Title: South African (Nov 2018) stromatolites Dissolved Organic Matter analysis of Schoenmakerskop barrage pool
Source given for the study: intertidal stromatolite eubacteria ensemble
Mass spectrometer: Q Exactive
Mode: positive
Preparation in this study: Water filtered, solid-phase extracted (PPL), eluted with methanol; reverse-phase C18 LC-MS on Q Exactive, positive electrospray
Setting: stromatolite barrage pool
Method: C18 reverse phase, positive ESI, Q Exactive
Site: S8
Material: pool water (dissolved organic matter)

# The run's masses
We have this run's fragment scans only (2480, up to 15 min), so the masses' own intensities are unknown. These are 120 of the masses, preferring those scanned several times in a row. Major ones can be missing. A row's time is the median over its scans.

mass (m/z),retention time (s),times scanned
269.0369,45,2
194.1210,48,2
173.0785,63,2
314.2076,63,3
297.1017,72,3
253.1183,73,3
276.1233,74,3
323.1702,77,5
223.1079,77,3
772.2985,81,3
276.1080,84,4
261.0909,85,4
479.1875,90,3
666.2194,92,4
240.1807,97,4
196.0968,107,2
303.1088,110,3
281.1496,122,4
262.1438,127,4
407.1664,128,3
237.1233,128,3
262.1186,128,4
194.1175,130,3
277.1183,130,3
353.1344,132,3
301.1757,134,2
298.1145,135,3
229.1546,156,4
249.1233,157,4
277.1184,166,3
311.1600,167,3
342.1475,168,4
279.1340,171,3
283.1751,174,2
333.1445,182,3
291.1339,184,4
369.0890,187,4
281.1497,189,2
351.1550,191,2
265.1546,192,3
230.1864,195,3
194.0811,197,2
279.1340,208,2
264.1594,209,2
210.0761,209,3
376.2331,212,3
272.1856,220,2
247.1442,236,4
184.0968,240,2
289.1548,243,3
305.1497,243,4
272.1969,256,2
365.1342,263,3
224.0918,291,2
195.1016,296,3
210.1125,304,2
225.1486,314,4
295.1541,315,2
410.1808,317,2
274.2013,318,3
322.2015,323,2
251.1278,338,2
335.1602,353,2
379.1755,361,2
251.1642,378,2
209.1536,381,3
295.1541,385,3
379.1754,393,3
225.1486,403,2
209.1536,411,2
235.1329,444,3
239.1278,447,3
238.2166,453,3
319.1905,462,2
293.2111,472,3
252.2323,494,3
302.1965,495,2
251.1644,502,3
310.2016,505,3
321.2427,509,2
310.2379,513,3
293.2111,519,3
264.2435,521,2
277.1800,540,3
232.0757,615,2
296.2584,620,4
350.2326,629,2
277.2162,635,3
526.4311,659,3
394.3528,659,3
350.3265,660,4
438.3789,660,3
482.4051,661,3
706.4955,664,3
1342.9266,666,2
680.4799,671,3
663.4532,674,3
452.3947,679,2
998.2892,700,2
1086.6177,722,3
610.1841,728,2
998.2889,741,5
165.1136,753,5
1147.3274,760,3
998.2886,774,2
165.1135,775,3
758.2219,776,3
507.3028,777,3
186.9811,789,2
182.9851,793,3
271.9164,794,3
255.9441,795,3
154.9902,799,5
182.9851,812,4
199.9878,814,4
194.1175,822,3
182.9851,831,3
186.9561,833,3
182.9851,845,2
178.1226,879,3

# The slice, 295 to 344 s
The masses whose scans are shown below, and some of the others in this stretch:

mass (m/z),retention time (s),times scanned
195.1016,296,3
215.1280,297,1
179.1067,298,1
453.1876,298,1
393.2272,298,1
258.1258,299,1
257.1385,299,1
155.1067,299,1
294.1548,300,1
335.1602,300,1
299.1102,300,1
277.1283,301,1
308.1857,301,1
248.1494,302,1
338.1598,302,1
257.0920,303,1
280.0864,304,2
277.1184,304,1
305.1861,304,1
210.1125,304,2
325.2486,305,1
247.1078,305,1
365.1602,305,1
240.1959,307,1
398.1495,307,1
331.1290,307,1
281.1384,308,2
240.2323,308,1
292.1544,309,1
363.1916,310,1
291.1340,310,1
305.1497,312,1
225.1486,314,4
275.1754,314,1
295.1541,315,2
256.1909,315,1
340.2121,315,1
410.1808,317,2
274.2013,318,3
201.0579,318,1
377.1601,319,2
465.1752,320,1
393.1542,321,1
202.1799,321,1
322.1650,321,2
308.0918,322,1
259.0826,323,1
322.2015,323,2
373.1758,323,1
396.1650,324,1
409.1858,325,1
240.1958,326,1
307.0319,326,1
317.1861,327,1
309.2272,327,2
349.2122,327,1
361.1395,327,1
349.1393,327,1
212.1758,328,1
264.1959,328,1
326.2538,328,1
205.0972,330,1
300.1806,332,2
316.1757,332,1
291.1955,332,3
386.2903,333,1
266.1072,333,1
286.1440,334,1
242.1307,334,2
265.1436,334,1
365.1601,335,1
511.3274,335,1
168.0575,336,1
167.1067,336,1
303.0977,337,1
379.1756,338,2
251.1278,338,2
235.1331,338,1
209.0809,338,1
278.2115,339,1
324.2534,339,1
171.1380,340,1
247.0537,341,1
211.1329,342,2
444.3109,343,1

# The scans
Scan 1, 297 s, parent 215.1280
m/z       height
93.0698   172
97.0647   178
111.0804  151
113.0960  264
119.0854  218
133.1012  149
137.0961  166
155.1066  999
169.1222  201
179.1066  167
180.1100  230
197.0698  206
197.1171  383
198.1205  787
Ion C11H19O4+, likely [M+H]+ of C11H18O4; structure open.
Fragment ions:
- 197.1171 = C11H17O3+ (loss of H2O)
- 179.1066 = C11H15O2+ (loss of 2 H2O)
- 169.1222 = C10H17O2+ (loss of CH2O2)
- 155.1066 = C9H15O2+ (loss of C2H4O2)
- 137.0961 = C9H13O+ (loss of C2H6O3)
- 119.0854 = C9H11+
- 113.0960 = C7H13O+
- 111.0804 = C7H11O+
- 97.0647 = C6H9O+
- 93.0698 = C7H9+

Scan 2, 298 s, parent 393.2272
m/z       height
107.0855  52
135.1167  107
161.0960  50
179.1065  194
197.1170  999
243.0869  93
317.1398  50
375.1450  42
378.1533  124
The ion is C22H33O6+.
Fragment ions:
- 243.0869 = C11H15O6+
- 197.1170 = C11H17O3+
- 179.1065 = C11H15O2+
- 161.0960 = C11H13O+
- 135.1167 = C10H15+
- 107.0855 = C8H11+

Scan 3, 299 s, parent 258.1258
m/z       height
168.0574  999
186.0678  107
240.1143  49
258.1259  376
Ion C13H21ClNO2+, likely [M+H]+ of C13H20ClNO2; structure open. Class: Benzene and substituted derivatives.
Possible structures for C13H20ClNO2 [M+H]+ (probability):
- CC(NC(C)(C)CO)C(O)c1ccc(Cl)cc1 0.14
- CC(NC(C)(C)CO)C(O)c1cccc(Cl)c1 0.13
- something else 0.73
Fragment ions:
- 258.1259 = C13H21ClNO2+ precursor
- 240.1143 = C13H19ClNO+ (loss of H2O)
- 186.0678 = C9H13ClNO+ (loss of C4H8O)
- 168.0574 = C9H11ClN+ (loss of C4H10O2)

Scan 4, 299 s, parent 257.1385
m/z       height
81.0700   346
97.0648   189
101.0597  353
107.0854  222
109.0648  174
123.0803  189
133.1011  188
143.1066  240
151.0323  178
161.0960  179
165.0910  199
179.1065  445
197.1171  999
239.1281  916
The ion is C13H21O5+.
Fragment ions:
- 239.1281 = C13H19O4+ (loss of H2O)
- 197.1171 = C11H17O3+ (loss of C2H4O2)
- 179.1065 = C11H15O2+ (loss of C2H6O3)
- 165.0910 = C10H13O2+ (loss of C3H8O3)
- 161.0960 = C11H13O+
- 143.1066 = C8H15O2+
- 123.0803 = C8H11O+
- 109.0648 = C7H9O+
- 107.0854 = C8H11+
- 101.0597 = C5H9O2+
- 97.0648 = C6H9O+
- 81.0700 = C6H9+

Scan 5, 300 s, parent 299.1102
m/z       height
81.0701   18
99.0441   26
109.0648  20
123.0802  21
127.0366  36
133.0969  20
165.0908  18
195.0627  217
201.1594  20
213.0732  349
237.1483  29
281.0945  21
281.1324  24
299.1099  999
Ion C12H20NaO7+, likely [M+Na]+ of C12H20O7; structure open.
Possible structures for C12H20O7 [M+Na]+ (probability):
- 3R-[3R-(3R-Hydroxybutyryloxy)-butyryloxy)buteric acid, CC(O)CC(=O)OC(C)CC(=O)OC(C)CC(=O)O 0.49
- something else 0.51
Fragment ions:
- 299.1099 = C12H20NaO7+ precursor
- 213.0732 = C8H14NaO5+ (loss of C4H6O2)
- 195.0627 = C8H12NaO4+
- 165.0908 = C10H13O2+
- 127.0366 = C4H8NaO3+
- 123.0802 = C8H11O+
- 109.0648 = C7H9O+
- 99.0441 = C5H7O2+
- 81.0701 = C6H9+

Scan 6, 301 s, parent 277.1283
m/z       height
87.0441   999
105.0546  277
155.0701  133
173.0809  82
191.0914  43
Comes out with scan 5, and the two masses fit one molecule, C12H20O7, as [M+Na]+ there and [M+H]+ here. [M+H]+ of C12H20O7; best candidate, uncertain: 3R-[3R-(3R-Hydroxybutyryloxy)-butyryloxy)buteric acid, CC(O)CC(=O)OC(C)CC(=O)OC(C)CC(=O)O.
Possible structures for C12H20O7 [M+H]+ (probability):
- 3R-[3R-(3R-Hydroxybutyryloxy)-butyryloxy)buteric acid, CC(O)CC(=O)OC(C)CC(=O)OC(C)CC(=O)O 0.54
- something else 0.46
Fragment ions:
- 191.0914 = C8H15O5+ (loss of C4H6O2)
- 173.0809 = C8H13O4+
- 155.0701 = C8H11O3+
- 105.0546 = C4H9O3+
- 87.0441 = C4H7O2+

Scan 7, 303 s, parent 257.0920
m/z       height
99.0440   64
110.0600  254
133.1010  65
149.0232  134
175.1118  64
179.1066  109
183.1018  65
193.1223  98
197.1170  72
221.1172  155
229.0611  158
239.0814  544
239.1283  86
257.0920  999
Ion C14H13N2O3+, likely [M+H]+ of C14H12N2O3; structure open. Class: Benzene and substituted derivatives.
Fragment ions:
- 257.0920 = C14H13N2O3+ precursor
- 239.0814 = C14H11N2O2+ (loss of H2O)
- 229.0611 = C12H9N2O3+ (loss of C2H4)
- 149.0232 = C8H5O3+
- 110.0600 = C6H8NO+
- 99.0440 = C5H7O2+

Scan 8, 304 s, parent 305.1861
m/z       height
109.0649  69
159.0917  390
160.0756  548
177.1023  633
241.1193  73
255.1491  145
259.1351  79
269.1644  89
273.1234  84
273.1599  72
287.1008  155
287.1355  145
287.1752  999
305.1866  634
Ion C17H25N2O3+, likely [M+H]+ of C17H24N2O3; structure open.
Fragment ions:
- 305.1866 = C17H25N2O3+ precursor
- 287.1752 = C17H23N2O2+ (loss of H2O)
- 273.1599 = C16H21N2O2+ (loss of CH4O)
- 269.1644 = C17H21N2O+ (loss of 2 H2O)
- 255.1491 = C16H19N2O+
- 177.1023 = C10H13N2O+
- 160.0756 = C10H10NO+
- 159.0917 = C10H11N2+
- 109.0649 = C7H9O+

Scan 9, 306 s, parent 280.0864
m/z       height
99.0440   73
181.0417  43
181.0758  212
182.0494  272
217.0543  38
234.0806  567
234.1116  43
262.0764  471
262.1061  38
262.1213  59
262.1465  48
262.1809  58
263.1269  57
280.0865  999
Ion C11H14N5O2S+, likely [M+H]+ of C11H13N5O2S; structure open. Class: Imidazopyrimidines.
Possible structures for C11H13N5O2S [M+H]+ (probability):
- CSc1nc(NCC=C(C)C(=O)O)c2[nH]cnc2n1 (in silico) 0.22
- something else 0.78
Fragment ions:
- 280.0865 = C11H14N5O2S+ precursor
- 262.0764 = C11H12N5OS+ (loss of H2O)
- 234.0806 = C10H12N5S+ (loss of CH2O2)
- 217.0543 = C10H9N4S+ (loss of CH5NO2)
- 182.0494 = C6H8N5S+ (loss of C5H6O2)
- 99.0440 = C5H7O2+

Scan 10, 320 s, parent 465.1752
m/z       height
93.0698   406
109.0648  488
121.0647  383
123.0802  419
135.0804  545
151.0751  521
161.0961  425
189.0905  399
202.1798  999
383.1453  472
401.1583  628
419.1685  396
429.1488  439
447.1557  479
Best ion formula, uncertain: C23H29O10+.
Fragment ions:
- 419.1685 = C22H27O8+ (loss of CH2O2)
- 401.1583 = C22H25O7+ (loss of CH2O2 + H2O)
- 189.0905 = C12H13O2+
- 161.0961 = C11H13O+
- 151.0751 = C9H11O2+
- 135.0804 = C9H11O+
- 123.0802 = C8H11O+
- 121.0647 = C8H9O+
- 109.0648 = C7H9O+
- 93.0698 = C7H9+

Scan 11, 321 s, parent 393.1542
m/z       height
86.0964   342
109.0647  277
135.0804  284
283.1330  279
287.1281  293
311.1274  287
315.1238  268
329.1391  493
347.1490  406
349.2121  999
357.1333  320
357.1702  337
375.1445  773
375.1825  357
Losses from the precursor: H2O to 375.1445, 2 H2O to 357.1333, CH2O2 to 347.1490, CH2O2 + H2O to 329.1391. Fragments with one fitting formula: 135.0804 C9H11O+, 109.0647 C7H9O+, 86.0964 C5H12N+.

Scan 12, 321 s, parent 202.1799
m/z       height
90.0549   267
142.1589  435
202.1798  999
Ion C11H24NO2+, likely [M+H]+ of C11H23NO2; structure open. Class: Carboxylic acids and derivatives.
Fragment ions:
- 202.1798 = C11H24NO2+ precursor
- 142.1589 = C9H20N+ (loss of C2H4O2)
- 90.0549 = C3H8NO2+

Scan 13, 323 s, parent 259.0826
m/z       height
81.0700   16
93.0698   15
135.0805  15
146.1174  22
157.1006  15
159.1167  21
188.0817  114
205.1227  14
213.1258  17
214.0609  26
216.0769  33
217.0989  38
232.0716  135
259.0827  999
Ion C12H11N4O3+, likely [M+H]+ of C12H10N4O3; structure open. Class: Pteridines and derivatives.
Fragment ions:
- 259.0827 = C12H11N4O3+ precursor
- 232.0716 = C11H10N3O3+ (loss of HCN)
- 216.0769 = C11H10N3O2+ (loss of HNCO)
- 214.0609 = C11H8N3O2+ (loss of CH3NO)
- 188.0817 = C10H10N3O+ (loss of C2HNO2)
- 135.0805 = C9H11O+

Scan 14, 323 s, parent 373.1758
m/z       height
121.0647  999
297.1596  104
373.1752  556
The ion is C20H25N2O5+.
Fragment ions:
- 373.1752 = C20H25N2O5+ precursor
- 297.1596 = C18H21N2O2+ (loss of C2H4O3)
- 121.0647 = C8H9O+

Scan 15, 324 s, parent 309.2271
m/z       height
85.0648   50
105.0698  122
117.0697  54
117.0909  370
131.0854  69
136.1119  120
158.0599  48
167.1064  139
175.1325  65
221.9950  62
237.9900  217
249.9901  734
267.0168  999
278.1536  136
Best ion formula, uncertain: C15H33O6+. Some main peaks are unassigned, so the spectrum may be mixed.

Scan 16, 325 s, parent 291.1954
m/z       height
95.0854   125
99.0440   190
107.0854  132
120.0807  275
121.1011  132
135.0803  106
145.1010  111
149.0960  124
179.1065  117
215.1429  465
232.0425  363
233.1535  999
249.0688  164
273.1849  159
Losses from the precursor: H2O to 273.1849. Fragments with one fitting formula: 149.0960 C10H13O+, 145.1010 C11H13+, 135.0803 C9H11O+, 107.0854 C8H11+, 99.0440 C5H7O2+, 95.0854 C7H11+.

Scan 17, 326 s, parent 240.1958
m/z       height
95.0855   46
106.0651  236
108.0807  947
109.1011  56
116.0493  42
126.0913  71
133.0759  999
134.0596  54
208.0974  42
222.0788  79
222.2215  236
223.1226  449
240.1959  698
Best ion formula, uncertain: C14H26NO2+. This ion alone may not settle the call.

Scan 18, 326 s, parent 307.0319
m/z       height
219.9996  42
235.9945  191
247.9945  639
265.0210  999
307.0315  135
Best ion formula, uncertain: C12H11N4O2S2+.
Fragment ions:
- 307.0315 = C12H11N4O2S2+ precursor
- 265.0210 = C10H9N4OS2+ (loss of C2H2O)
- 247.9945 = C10H6N3OS2+ (loss of C2H5NO)
- 235.9945 = C9H6N3OS2+ (loss of C3H5NO)
- 219.9996 = C9H6N3S2+ (loss of C3H5NO2)

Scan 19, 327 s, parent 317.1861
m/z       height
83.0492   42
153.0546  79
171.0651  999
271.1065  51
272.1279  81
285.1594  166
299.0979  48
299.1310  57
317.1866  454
The ion is C18H25N2O3+. Some main peaks are unassigned, so the spectrum may be mixed.

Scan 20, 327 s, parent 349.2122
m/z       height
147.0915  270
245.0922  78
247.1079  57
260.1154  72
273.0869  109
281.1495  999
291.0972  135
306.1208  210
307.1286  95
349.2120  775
The ion is C19H29N2O4+. A better scan would help confirm this.
Fragment ions:
- 349.2120 = C19H29N2O4+ precursor
- 281.1495 = C14H21N2O4+ (loss of C5H8)
- 247.1079 = C13H15N2O3+
- 147.0915 = C9H11N2+

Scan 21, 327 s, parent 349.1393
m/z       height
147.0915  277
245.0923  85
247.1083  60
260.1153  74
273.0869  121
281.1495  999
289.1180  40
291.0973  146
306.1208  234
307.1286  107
Best ion formula, uncertain: C17H21N2O6+.
Fragment ions:
- 307.1286 = C15H19N2O5+ (loss of C2H2O)
- 306.1208 = C15H18N2O5+•
- 291.0973 = C14H15N2O5+ (loss of C3H6O)
- 289.1180 = C15H17N2O4+ (loss of C2H4O2)
- 273.0869 = C14H13N2O4+ (loss of C3H8O2)
- 247.1083 = C13H15N2O3+
- 245.0923 = C13H13N2O3+
- 147.0915 = C9H11N2+

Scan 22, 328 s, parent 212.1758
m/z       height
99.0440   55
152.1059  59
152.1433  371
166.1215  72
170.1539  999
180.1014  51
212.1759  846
Best ion formula, uncertain: C11H22N3O+.
Fragment ions:
- 212.1759 = C11H22N3O+ precursor
- 170.1539 = C10H20NO+ (loss of CH2N2)
- 152.1433 = C10H18N+ (loss of CH4N2O)

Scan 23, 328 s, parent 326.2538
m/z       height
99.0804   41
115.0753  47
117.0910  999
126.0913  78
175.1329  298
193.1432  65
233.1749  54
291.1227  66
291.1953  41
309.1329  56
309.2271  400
Tentatively PPG (5), CC(O)COC(C)COC(C)COC(C)COC(C)CO or a related isomer (C15H32O6, [M+NH4]+). Class: Organooxygen compounds.
Possible structures for C15H32O6 [M+NH4]+ (probability):
- PPG (5), CC(O)COC(C)COC(C)COC(C)COC(C)CO 0.32
- OCCCOCCCOCCCOCCCOCCCO 0.22
- CC(O)COCC(C)OCC(C)OCC(C)OCC(C)O (in silico) 0.06
- CC(O)COC(C)COCC(C)OCC(C)OCC(C)O 0.04
- CC(O)COCC(C)OC(C)COCC(C)OC(C)CO 0.03
- something else 0.33
Fragment ions:
- 309.2271 = C15H33O6+ (loss of NH3)
- 233.1749 = C12H25O4+
- 193.1432 = C9H21O4+
- 175.1329 = C9H19O3+
- 117.0910 = C6H13O2+
- 115.0753 = C6H11O2+
- 99.0804 = C6H11O+

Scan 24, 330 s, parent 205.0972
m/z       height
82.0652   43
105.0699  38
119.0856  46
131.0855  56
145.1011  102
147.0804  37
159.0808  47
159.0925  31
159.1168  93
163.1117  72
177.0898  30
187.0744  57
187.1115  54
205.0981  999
Ion C11H13N2O2+, likely [M+H]+ of C11H12N2O2; structure open.
Fragment ions:
- 205.0981 = C11H13N2O2+ precursor
- 159.0925 = C10H11N2+ (loss of CH2O2)
- 147.0804 = C10H11O+ (loss of CH2N2O)
- 131.0855 = C10H11+ (loss of CH2N2O2)
- 119.0856 = C9H11+ (loss of C2H2N2O2)
- 105.0699 = C8H9+
- 82.0652 = C5H8N+

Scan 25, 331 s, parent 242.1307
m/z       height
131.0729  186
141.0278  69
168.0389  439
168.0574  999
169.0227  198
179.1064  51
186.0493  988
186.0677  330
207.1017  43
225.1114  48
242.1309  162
[M+H]+ of C13H20ClNO; best candidate, uncertain: threo-Dihydrobupropion, CC(NC(C)(C)C)C(O)c1cccc(Cl)c1.

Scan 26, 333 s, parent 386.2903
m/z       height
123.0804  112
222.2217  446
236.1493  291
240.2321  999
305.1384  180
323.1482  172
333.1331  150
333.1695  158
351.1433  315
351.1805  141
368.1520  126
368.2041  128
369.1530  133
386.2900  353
Losses from the precursor: C6H10O4 to 240.2321. Fragments with one fitting formula: 123.0804 C8H11O+.

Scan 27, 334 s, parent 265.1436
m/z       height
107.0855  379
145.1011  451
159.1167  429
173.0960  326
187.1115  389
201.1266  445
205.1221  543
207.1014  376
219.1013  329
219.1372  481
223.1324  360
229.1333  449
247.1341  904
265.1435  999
The ion is C15H21O4+.
Possible structures for C15H22O5 [M+H-H2O]+ (probability):
- artemisinin, CC1CCC2C(C)C(=O)OC3OC4(C)CCC1C32OO4 0.44
- something else 0.56
Fragment ions:
- 265.1435 = C15H21O4+ precursor
- 223.1324 = C13H19O3+ (loss of C2H2O)
- 219.1372 = C14H19O2+ (loss of CH2O2)
- 219.1013 = C13H15O3+ (loss of C2H6O)
- 207.1014 = C12H15O3+ (loss of C3H6O)
- 205.1221 = C13H17O2+ (loss of C2H4O2)
- 201.1266 = C14H17O+ (loss of CH2O2 + H2O)
- 187.1115 = C13H15O+ (loss of C2H6O3)
- 173.0960 = C12H13O+ (loss of C3H8O3)
- 159.1167 = C12H15+
- 145.1011 = C11H13+
- 107.0855 = C8H11+

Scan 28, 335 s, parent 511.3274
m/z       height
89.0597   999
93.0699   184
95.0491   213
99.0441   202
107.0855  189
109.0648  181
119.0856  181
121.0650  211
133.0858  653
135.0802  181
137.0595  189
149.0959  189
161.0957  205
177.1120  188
Best ion formula, uncertain: C28H47O8+.
Possible structures for C28H46O8 [M+H]+ (probability):
- Pladienolide G, CCC(O)C(C)(O)C1OC1CC(C)C=CC=C(C)C1OC(=O)CC(O)CCC(C)(O)C(O)C=CC1C 0.07
- Pladienolide F, CCC(O)C(C)C1OC1CC(C)(O)C=CC=C(C)C1OC(=O)CC(O)CCC(C)(O)C(O)C=CC1C 0.04
- something else 0.89
Fragment ions:
- 161.0957 = C11H13O+
- 149.0959 = C10H13O+
- 137.0595 = C8H9O2+
- 135.0802 = C9H11O+
- 121.0650 = C8H9O+
- 119.0856 = C9H11+
- 109.0648 = C7H9O+
- 107.0855 = C8H11+
- 99.0441 = C5H7O2+
- 95.0491 = C6H7O+
- 93.0699 = C7H9+

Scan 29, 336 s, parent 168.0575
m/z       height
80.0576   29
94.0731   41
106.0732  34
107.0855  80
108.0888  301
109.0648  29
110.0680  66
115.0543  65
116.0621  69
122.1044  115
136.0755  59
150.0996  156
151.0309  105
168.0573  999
The ion is C9H11ClN+. Possibly formed in the source.

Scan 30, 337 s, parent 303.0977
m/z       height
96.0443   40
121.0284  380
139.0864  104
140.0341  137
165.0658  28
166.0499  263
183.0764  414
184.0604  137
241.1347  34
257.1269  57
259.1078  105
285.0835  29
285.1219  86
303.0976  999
Ion C15H15N2O5+, likely [M+H]+ of C15H14N2O5; structure open.
Fragment ions:
- 303.0976 = C15H15N2O5+ precursor
- 259.1078 = C14H15N2O3+ (loss of CO2)
- 184.0604 = C8H10NO4+
- 183.0764 = C8H11N2O3+
- 166.0499 = C8H8NO3+
- 165.0658 = C8H9N2O2+
- 140.0341 = C6H6NO3+
- 139.0864 = C7H11N2O+
- 121.0284 = C7H5O2+
- 96.0443 = C5H6NO+

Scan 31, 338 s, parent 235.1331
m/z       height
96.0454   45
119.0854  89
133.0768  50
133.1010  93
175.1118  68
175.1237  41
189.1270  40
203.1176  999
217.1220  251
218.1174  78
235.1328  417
The ion is C14H19O3+. A better scan would help confirm this. Some main peaks are unassigned, so the spectrum may be mixed.

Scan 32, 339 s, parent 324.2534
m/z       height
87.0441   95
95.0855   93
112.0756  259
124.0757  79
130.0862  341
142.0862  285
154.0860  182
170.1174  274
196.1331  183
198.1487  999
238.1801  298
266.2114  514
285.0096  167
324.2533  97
The ion is C19H34NO3+.
Fragment ions:
- 324.2533 = C19H34NO3+ precursor
- 266.2114 = C16H28NO2+ (loss of C3H6O)
- 238.1801 = C14H24NO2+ (loss of C5H10O)
- 198.1487 = C11H20NO2+
- 196.1331 = C11H18NO2+
- 170.1174 = C9H16NO2+
- 154.0860 = C8H12NO2+
- 142.0862 = C7H12NO2+
- 130.0862 = C6H12NO2+
- 124.0757 = C7H10NO+
- 112.0756 = C6H10NO+
- 95.0855 = C7H11+
- 87.0441 = C4H7O2+

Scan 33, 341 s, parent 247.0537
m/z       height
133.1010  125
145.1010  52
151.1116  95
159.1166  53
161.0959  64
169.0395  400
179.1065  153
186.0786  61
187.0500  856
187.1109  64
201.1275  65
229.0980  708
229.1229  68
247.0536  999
Unknown.

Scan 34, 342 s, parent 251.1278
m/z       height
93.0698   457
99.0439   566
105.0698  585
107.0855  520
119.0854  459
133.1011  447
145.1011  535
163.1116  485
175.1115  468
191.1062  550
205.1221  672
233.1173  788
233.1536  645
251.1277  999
Ion C14H19O4+, likely [M+H]+ of C14H18O4; structure open.
Fragment ions:
- 251.1277 = C14H19O4+ precursor
- 233.1173 = C14H17O3+ (loss of H2O)
- 205.1221 = C13H17O2+ (loss of CH2O2)
- 191.1062 = C12H15O2+ (loss of C2H4O2)
- 175.1115 = C12H15O+ (loss of C2H4O3)
- 163.1116 = C11H15O+ (loss of C3H4O3)
- 145.1011 = C11H13+
- 119.0854 = C9H11+
- 107.0855 = C8H11+
- 105.0698 = C8H9+
- 99.0439 = C5H7O2+
- 93.0698 = C7H9+

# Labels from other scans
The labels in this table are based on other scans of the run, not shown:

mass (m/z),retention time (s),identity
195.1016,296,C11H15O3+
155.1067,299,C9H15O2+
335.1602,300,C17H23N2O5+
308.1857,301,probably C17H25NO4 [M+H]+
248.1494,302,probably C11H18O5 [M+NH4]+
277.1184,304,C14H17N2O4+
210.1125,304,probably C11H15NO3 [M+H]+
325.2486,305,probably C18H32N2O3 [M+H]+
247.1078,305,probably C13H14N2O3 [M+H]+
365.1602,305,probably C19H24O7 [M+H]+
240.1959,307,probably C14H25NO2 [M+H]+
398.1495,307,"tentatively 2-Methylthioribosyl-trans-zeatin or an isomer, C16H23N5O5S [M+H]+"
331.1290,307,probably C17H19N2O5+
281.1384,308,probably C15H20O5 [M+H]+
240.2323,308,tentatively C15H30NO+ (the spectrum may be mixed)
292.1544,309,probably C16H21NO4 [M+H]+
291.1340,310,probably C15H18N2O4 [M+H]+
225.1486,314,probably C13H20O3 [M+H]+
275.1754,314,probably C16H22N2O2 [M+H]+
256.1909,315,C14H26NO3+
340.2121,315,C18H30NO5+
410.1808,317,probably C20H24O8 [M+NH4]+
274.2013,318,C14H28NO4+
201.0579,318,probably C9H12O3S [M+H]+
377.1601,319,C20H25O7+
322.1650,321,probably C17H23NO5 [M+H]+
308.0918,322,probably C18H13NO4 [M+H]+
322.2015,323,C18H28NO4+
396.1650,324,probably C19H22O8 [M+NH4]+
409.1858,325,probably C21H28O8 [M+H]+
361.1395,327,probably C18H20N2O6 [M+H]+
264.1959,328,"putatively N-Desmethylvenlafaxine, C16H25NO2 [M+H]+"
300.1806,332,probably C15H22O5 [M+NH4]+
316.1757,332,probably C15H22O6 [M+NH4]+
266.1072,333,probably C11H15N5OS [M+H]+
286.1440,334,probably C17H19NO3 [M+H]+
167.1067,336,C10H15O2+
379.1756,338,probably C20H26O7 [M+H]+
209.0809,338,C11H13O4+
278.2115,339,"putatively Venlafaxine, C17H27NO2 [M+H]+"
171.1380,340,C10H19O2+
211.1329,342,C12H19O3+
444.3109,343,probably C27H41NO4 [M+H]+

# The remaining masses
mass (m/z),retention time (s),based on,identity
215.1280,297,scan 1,probably C11H18O4 [M+H]+
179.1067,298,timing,probably [M+H-2H2O]+ of the molecule that gives 215.1280 (C11H18O4)
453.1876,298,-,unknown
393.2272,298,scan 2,C22H33O6+
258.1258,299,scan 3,probably C13H20ClNO2 [M+H]+
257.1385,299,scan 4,C13H21O5+
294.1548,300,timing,probably [M+NH4]+ of the molecule that gives 277.1283 (C12H20O7)
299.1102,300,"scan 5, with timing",probably [M+Na]+ of the molecule that gives 277.1283 (C12H20O7)
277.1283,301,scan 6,"tentatively 3R-[3R-(3R-Hydroxybutyryloxy)-butyryloxy)buteric acid, C12H20O7 [M+H]+"
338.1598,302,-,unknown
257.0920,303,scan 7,probably C14H12N2O3 [M+H]+
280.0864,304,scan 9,probably C11H13N5O2S [M+H]+
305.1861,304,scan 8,probably C17H24N2O3 [M+H]+
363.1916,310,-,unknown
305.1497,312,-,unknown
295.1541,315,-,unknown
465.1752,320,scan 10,tentatively C23H29O10+
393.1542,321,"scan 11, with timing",probably [M+H]+ of the molecule that gives 410.1808 (C20H24O8)
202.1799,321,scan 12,probably C11H23NO2 [M+H]+
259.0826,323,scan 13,probably C12H10N4O3 [M+H]+
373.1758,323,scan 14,C20H25N2O5+
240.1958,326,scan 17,tentatively C14H26NO2+
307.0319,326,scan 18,tentatively C12H11N4O2S2+
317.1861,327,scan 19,probably C18H25N2O3+ (the spectrum may be mixed)
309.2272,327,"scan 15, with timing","probably [M+H]+ of the molecule that gives 326.2538 (tentatively PPG (5) or an isomer), usually a lab contaminant"
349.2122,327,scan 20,probably C19H29N2O4+
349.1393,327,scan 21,tentatively C17H21N2O6+
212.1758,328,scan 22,tentatively C11H22N3O+
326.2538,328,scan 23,"tentatively PPG (5) or an isomer, C15H32O6 [M+NH4]+, usually a lab contaminant"
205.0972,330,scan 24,probably C11H12N2O2 [M+H]+
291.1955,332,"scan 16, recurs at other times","unknown (perhaps background, or a peak's tail)"
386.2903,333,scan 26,unknown
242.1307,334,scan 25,"tentatively threo-Dihydrobupropion, C13H20ClNO [M+H]+"
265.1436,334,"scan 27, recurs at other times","C15H21O4+ (perhaps background, or a peak's tail)"
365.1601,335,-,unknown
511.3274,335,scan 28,tentatively C28H47O8+
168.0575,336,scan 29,probably C9H11ClN+
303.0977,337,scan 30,probably C15H14N2O5 [M+H]+
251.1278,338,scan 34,probably C14H18O4 [M+H]+
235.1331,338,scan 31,probably C14H19O3+ (the spectrum may be mixed)
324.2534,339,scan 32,C19H34NO3+
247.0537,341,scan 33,unknown

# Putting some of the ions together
- At 297 s, 2 masses probably come from one molecule, C11H18O4: 215.1280 [M+H]+ and 179.1067 [M+H-2H2O]+.
- At 301 s, 3 masses probably come from one molecule, tentatively 3R-[3R-(3R-Hydroxybutyryloxy)-butyryloxy)buteric acid (C12H20O7): 277.1283 [M+H]+, 299.1102 [M+Na]+ and 294.1548 [M+NH4]+.
- At 317 s, 2 masses probably come from one molecule, C20H24O8: 410.1808 [M+NH4]+ and 393.1542 [M+H]+.
- At 328 s, 2 masses probably come from one molecule, tentatively PPG (5) or an isomer (C15H32O6), usually a lab contaminant: 326.2538 [M+NH4]+ and 309.2272 [M+H]+.